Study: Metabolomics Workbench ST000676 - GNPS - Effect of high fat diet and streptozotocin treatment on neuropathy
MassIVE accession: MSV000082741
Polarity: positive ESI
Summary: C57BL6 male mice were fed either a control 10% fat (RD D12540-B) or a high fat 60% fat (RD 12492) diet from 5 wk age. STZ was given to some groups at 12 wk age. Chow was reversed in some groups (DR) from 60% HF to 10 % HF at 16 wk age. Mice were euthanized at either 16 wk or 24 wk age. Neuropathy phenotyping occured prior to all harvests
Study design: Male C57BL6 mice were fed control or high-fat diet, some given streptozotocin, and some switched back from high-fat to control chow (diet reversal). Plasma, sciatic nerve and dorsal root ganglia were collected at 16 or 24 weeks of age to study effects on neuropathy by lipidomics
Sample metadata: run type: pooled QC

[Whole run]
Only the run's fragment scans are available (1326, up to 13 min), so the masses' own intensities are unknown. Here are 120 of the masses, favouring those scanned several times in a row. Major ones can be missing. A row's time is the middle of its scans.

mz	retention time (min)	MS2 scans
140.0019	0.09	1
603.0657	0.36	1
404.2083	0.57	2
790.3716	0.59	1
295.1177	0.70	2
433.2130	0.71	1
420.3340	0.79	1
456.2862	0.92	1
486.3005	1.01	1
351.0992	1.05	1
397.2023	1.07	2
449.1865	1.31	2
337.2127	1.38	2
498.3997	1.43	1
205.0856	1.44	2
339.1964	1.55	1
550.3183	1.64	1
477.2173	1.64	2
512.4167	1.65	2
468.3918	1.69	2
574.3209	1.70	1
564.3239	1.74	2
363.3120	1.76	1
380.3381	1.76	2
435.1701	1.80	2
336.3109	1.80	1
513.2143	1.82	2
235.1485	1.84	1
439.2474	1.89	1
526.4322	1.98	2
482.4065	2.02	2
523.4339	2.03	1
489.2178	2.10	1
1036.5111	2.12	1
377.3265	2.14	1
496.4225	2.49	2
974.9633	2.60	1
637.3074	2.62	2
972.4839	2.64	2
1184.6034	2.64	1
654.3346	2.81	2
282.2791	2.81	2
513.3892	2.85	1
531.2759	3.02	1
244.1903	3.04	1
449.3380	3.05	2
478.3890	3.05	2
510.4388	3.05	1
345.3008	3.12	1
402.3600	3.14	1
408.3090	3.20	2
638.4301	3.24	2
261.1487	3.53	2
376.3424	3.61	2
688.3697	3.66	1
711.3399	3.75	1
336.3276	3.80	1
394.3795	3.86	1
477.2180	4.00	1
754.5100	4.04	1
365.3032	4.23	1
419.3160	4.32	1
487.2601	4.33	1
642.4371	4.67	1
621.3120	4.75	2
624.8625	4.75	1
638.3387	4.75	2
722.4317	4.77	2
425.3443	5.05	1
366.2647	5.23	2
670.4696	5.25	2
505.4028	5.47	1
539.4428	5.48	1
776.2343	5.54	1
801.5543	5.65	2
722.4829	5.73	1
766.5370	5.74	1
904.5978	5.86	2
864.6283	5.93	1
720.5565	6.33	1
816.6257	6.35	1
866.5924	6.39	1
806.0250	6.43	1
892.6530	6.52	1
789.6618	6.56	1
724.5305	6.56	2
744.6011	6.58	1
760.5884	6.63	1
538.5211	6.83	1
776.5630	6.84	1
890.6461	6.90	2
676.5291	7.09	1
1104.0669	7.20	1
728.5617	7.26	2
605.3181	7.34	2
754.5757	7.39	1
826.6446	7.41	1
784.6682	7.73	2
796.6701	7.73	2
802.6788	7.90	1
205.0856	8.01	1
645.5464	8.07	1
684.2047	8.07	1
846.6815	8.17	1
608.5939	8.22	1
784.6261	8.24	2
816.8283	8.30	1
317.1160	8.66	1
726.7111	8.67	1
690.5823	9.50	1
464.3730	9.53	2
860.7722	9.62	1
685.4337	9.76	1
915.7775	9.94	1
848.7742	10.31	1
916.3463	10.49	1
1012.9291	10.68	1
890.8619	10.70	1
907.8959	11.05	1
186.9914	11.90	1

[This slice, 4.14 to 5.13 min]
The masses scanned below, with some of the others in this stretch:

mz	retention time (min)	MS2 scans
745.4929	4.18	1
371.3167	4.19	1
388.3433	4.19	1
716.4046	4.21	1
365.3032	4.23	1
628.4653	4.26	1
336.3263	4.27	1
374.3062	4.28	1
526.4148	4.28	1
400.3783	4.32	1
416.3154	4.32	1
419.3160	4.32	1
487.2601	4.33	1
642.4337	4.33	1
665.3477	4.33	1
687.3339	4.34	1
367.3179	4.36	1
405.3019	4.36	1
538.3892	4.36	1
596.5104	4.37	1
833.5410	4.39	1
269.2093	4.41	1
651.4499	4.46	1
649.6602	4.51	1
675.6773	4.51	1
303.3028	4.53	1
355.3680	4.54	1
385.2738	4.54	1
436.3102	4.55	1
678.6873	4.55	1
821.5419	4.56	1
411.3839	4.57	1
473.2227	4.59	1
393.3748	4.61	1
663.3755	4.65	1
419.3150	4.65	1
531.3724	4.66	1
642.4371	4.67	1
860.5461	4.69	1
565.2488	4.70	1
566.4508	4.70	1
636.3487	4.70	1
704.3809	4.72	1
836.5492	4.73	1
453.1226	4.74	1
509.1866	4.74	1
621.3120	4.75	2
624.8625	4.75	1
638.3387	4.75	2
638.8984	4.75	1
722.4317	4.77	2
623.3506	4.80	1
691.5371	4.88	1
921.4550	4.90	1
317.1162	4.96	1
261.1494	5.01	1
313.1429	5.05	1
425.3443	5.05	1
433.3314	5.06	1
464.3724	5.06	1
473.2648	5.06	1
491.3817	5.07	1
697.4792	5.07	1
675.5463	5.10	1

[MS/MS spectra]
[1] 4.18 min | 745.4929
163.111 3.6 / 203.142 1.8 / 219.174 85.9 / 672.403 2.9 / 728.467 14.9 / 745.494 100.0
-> Tentatively CC(C)(C)c1cc(Cn2c(=O)n(Cc3cc(C(C)(C)C)c(O)c(C(C)(C)C)c3)c(=O)n(Cc3cc(C(C)(C)C)c(O)c(C(C)(C)C)c3)c2=O)ccc1O (C44H61N3O6, [M+NH4]+). Confidence 0.67.
Ranked candidates for C44H61N3O6 [M+NH4]+:
  CC(C)(C)c1cc(Cn2c(=O)n(Cc3cc(C(C)(C)C)c(O)c(C(C)(C)C)c3)c(=O)n(Cc3cc(C(C)(C)C)c(O)c(C(C)(C)C)c3)c2=O)ccc1O: 67%
  not listed: 33%
Peaks:
  745.494: precursor
  728.467: C44H62N3O6+ (loss of NH3)
  219.174: C15H23O+

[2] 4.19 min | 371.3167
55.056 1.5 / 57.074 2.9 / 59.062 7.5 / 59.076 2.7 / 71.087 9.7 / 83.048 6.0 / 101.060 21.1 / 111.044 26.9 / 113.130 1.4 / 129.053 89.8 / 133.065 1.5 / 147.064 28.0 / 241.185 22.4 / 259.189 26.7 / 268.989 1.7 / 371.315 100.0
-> The ion is C22H43O4+. This scan alone may not settle the call.

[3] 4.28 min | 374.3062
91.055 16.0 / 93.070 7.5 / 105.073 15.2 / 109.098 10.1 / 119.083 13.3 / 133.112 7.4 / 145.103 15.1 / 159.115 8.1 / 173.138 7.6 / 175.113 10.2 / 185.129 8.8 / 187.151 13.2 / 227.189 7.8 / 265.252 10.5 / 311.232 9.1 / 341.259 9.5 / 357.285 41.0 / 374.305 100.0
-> The ion is C24H40NO2+.

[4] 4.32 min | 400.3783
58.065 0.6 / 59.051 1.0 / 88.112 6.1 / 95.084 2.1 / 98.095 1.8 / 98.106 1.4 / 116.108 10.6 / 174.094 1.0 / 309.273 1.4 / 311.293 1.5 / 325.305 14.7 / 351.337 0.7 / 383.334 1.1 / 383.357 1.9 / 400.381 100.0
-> Ion formula probably C24H50NO3+. This scan alone may not settle the call.

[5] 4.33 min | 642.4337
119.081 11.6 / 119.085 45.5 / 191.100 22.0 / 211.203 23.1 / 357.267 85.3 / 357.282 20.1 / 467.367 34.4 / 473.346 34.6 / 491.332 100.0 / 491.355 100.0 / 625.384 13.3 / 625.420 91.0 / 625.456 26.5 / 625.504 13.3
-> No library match. Formula: undetermined. By mass alone: 119.085 C9H11+, 119.081 C4H11N2O2+.

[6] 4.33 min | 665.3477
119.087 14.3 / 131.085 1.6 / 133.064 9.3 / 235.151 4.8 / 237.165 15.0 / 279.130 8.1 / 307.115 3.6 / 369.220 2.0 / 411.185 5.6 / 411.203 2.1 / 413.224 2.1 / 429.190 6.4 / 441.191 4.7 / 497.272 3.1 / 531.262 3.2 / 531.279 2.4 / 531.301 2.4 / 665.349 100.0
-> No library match. Formula: undetermined. By mass alone: 119.087 C9H11+.

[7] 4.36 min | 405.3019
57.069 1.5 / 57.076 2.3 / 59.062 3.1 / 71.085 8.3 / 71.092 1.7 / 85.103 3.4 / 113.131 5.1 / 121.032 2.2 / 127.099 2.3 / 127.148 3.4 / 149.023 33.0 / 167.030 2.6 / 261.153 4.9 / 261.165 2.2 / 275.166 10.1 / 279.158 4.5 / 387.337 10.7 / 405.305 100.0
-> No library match. Formula: undetermined. By mass alone: 127.148 C9H19+, 71.085 C5H11+.

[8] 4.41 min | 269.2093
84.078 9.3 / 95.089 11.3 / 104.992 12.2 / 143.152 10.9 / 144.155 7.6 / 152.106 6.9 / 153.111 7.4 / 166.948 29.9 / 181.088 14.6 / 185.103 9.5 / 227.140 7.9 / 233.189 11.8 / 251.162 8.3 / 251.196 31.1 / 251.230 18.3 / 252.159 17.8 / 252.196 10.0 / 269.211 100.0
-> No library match. Formula: undetermined.

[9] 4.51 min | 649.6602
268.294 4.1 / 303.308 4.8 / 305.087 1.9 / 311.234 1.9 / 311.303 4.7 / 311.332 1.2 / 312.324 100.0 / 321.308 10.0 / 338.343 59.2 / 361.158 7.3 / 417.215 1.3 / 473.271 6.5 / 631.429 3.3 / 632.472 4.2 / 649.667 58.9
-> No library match. Tentative formulas, best first: C42H85N2O2+ 0.22.

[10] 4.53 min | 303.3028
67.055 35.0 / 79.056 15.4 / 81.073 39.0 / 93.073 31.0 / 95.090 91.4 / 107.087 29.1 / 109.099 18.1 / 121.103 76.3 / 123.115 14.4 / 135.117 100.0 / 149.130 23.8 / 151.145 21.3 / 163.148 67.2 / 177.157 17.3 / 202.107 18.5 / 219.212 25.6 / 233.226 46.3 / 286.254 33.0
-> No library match. Formula: undetermined. By mass alone: 163.148 C12H19+, 135.117 C10H15+, 67.055 C5H7+.

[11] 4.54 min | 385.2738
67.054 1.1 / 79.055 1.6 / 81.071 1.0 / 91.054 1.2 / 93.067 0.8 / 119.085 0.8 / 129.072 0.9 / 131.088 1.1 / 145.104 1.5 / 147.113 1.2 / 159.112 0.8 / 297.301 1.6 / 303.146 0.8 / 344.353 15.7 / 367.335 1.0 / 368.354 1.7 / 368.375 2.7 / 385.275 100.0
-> Ion formula probably C25H37O3+. This scan alone may not settle the call.

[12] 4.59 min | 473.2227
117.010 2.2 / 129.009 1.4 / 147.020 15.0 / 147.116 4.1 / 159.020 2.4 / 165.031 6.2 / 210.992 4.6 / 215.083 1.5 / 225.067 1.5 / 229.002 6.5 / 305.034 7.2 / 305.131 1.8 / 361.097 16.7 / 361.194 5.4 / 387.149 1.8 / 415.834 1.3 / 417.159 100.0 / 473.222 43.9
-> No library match. Tentative formulas, best first: C23H39O6P2+ 0.18. Precursor loses C4H8 to 417.159.

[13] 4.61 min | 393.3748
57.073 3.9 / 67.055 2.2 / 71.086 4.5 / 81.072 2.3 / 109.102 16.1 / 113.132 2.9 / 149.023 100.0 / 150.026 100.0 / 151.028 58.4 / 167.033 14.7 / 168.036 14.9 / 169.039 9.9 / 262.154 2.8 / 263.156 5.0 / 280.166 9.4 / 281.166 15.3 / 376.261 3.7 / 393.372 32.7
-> Ion formula probably C26H49O2+. Another ion of the same compound would help confirm this. Much of the strong signal is not assigned to this ion.

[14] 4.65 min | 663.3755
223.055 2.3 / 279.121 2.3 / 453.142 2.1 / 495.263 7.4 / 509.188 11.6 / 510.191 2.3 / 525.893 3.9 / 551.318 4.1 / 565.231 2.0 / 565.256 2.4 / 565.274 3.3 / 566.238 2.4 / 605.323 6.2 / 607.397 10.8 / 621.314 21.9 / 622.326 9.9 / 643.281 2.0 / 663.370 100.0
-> Ion formula probably C32H51N6O9+. The call may need more than this one scan.

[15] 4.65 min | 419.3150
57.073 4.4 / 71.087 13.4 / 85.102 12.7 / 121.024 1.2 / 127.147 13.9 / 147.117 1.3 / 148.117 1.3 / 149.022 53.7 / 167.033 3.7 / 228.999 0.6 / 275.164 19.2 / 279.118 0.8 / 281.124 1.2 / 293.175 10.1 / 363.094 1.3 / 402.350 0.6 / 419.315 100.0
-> [M+H]+ of C26H42O4; probably Diisononyl phthalate, CC(C)CCCCCCOC(=O)c1ccccc1C(=O)OCCCCCCC(C)C or a near isomer. Confidence 0.76. Likely class: Benzene and substituted derivatives.
Peaks:
  419.315: precursor
  293.175: C17H25O4+ (loss of C9H18)
  275.164: C17H23O3+ (loss of C9H20O)
  167.033: C8H7O4+
  149.022: C8H5O3+
  127.147: C9H19+
  85.102: C6H13+

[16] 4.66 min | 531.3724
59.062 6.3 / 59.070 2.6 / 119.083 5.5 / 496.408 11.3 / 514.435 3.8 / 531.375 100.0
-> Ion formula probably C31H52N2O3P+. Another ion of the same compound would help confirm this.

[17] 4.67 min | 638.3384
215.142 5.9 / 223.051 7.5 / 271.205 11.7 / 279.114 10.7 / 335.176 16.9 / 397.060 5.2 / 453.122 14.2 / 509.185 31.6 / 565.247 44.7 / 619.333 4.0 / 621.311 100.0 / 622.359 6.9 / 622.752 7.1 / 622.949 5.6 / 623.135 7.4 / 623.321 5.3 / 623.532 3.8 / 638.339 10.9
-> Ion formula probably C33H54NO7P2+. Confidence 0.59.
Ranked candidates for C33H50O7P2 [M+NH4]+:
  CC(C)(C)c1ccc(OP2OCC3(CO2)COP(=O)(Oc2ccc(C(C)(C)C)cc2C(C)(C)C)OC3)c(C(C)(C)C)c1: 39%
  not listed: 61%
Peaks:
  638.339: precursor
  621.311: C33H51O7P2+ (loss of NH3)
  565.247: C29H43O7P2+ (loss of C4H11N)
  509.185: C25H35O7P2+ (loss of C8H19N)
  453.122: C21H27O7P2+ (loss of C12H27N)
  397.060: C17H19O7P2+
  271.205: C19H27O+
  215.142: C15H19O+

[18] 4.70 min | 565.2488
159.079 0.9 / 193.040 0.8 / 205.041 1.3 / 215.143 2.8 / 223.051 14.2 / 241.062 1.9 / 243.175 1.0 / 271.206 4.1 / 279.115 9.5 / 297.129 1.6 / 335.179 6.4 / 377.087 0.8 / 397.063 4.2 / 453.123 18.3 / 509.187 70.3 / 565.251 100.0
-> Ion formula probably C29H43O7P2+. Confidence 0.58.
Peaks:
  565.251: precursor
  509.187: C25H35O7P2+ (loss of C4H8)
  453.123: C21H27O7P2+ (loss of C8H16)
  397.063: C17H19O7P2+ (loss of C12H24)
  279.115: C15H20O3P+
  271.206: C19H27O+
  223.051: C11H12O3P+

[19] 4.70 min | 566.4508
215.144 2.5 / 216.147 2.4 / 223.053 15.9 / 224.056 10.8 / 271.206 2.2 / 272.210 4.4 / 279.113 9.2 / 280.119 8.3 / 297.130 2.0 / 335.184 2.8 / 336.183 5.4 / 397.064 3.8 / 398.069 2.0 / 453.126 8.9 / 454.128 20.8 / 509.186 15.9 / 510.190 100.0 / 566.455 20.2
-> Ion formula probably C30H65NO6P+.

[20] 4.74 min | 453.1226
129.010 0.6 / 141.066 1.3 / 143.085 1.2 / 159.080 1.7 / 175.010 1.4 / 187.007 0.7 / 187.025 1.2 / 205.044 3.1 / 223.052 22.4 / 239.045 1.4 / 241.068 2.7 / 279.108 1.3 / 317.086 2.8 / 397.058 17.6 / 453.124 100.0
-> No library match. Formula: undetermined. Precursor loses C4H8 to 397.058. By mass alone: 143.085 C11H11+.

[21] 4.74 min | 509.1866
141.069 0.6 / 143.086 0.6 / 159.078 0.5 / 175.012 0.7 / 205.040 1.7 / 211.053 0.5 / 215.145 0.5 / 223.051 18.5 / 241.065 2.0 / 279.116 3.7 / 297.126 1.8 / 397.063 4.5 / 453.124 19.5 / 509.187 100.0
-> Likely metal adduct ion. Confidence 0.66.

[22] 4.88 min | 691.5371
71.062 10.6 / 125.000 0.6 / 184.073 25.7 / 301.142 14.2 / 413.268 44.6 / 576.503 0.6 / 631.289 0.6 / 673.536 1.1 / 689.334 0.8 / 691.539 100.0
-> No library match. Tentative formulas, best first: C37H76N2O7P+ 0.12.

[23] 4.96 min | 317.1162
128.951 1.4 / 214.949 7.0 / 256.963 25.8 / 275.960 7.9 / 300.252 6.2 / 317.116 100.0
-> Ion formula probably C16H22KO4+.

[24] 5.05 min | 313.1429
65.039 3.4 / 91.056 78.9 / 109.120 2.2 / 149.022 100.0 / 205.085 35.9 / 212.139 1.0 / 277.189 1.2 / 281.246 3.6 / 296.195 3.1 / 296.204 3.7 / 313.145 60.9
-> [M+H]+ of C19H20O4; probably Benzyl butyl phthalate, CCCCOC(=O)c1ccccc1C(=O)OCc1ccccc1 or a near isomer. This scan alone may not settle the call. Confidence 0.78.
Peaks:
  313.145: precursor
  205.085: C12H13O3+ (loss of C7H8O)
  149.022: C8H5O3+ (loss of C11H16O)

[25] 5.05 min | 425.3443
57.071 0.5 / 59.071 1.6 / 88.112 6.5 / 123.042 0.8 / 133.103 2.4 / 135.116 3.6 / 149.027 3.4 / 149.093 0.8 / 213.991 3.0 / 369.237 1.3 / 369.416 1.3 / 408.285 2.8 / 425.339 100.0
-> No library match. Formula: undetermined. By mass alone: 88.112 C5H14N+, 57.071 C4H9+.

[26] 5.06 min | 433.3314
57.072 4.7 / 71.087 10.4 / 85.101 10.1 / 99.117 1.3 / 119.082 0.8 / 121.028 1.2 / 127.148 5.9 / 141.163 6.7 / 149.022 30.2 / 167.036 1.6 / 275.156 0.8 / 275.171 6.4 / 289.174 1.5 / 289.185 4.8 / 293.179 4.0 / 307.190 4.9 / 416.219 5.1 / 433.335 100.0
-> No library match. Formula: undetermined. By mass alone: 141.163 C10H21+, 127.148 C9H19+, 85.101 C6H13+.

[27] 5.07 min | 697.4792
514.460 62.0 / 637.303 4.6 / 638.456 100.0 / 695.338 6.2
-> Ion formula probably C37H71NaO8P+. Another ion of the same compound would help confirm this.

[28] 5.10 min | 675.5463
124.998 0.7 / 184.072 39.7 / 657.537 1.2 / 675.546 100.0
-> Ion C37H76N2O6P+, likely [M+H]+ of C37H75N2O6P; structure open. Confidence 0.98.
Peaks:
  675.546: precursor
  184.072: C5H15NO4P+

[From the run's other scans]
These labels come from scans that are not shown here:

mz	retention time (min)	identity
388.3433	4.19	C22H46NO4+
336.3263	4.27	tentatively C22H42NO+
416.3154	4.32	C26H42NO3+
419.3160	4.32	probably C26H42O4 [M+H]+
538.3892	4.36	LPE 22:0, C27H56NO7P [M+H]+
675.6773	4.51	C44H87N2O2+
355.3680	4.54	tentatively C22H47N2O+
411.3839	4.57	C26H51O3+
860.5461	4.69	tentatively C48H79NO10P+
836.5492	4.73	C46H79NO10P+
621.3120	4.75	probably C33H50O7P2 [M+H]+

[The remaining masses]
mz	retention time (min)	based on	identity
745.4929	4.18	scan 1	tentatively CC(C)(C)c1cc(Cn2c(=O)n(Cc3cc(C(C)(C)C)c(O)c(C(C)(C)C)c3)c(=O)n(Cc3cc(C(C)(C)C)c(O)c(C(C)(C)C)c3)c2=O)ccc1O, C44H61N3O6 [M+NH4]+, usually a lab contaminant
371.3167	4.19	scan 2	probably C22H43O4+
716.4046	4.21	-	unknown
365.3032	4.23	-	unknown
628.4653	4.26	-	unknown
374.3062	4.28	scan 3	probably C24H40NO2+
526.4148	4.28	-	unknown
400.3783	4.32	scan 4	tentatively C24H50NO3+
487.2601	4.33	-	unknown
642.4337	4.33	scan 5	unknown
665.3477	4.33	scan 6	unknown
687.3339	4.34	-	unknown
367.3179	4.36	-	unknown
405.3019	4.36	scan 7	unknown
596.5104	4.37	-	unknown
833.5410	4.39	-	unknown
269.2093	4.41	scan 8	unknown
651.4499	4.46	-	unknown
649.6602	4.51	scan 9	unknown
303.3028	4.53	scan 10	unknown
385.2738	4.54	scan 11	tentatively C25H37O3+
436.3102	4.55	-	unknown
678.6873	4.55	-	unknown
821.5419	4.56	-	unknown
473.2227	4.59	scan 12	unknown
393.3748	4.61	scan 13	tentatively C26H49O2+ (the spectrum may be mixed)
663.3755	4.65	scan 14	tentatively C32H51N6O9+
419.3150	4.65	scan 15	likely Diisononyl phthalate or an isomer, C26H42O4 [M+H]+, usually a lab contaminant
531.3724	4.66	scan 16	tentatively C31H52N2O3P+
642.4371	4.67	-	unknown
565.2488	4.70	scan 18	tentatively C29H43O7P2+
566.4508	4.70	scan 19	tentatively C30H65NO6P+
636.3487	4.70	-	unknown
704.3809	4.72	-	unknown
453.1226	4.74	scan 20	unknown
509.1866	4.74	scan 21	probably a metal adduct ion
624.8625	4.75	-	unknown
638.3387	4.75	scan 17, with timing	probably [M+NH4]+ of the molecule that gives 621.3120 (C33H50O7P2)
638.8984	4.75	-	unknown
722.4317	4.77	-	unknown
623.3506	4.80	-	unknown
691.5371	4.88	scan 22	unknown
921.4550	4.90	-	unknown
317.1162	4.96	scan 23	tentatively C16H22KO4+
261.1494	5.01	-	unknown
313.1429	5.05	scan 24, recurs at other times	likely Benzyl butyl phthalate or an isomer, C19H20O4 [M+H]+, usually a lab contaminant (perhaps background, or a peak's tail)
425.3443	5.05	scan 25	unknown
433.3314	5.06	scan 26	unknown
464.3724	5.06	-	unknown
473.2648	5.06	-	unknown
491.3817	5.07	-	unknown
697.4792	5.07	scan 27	tentatively C37H71NaO8P+
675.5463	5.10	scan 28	probably C37H75N2O6P [M+H]+

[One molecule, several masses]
- At 4.75 min, 2 masses probably come from one molecule, C33H50O7P2: 621.3120 [M+H]+ and 638.3387 [M+NH4]+.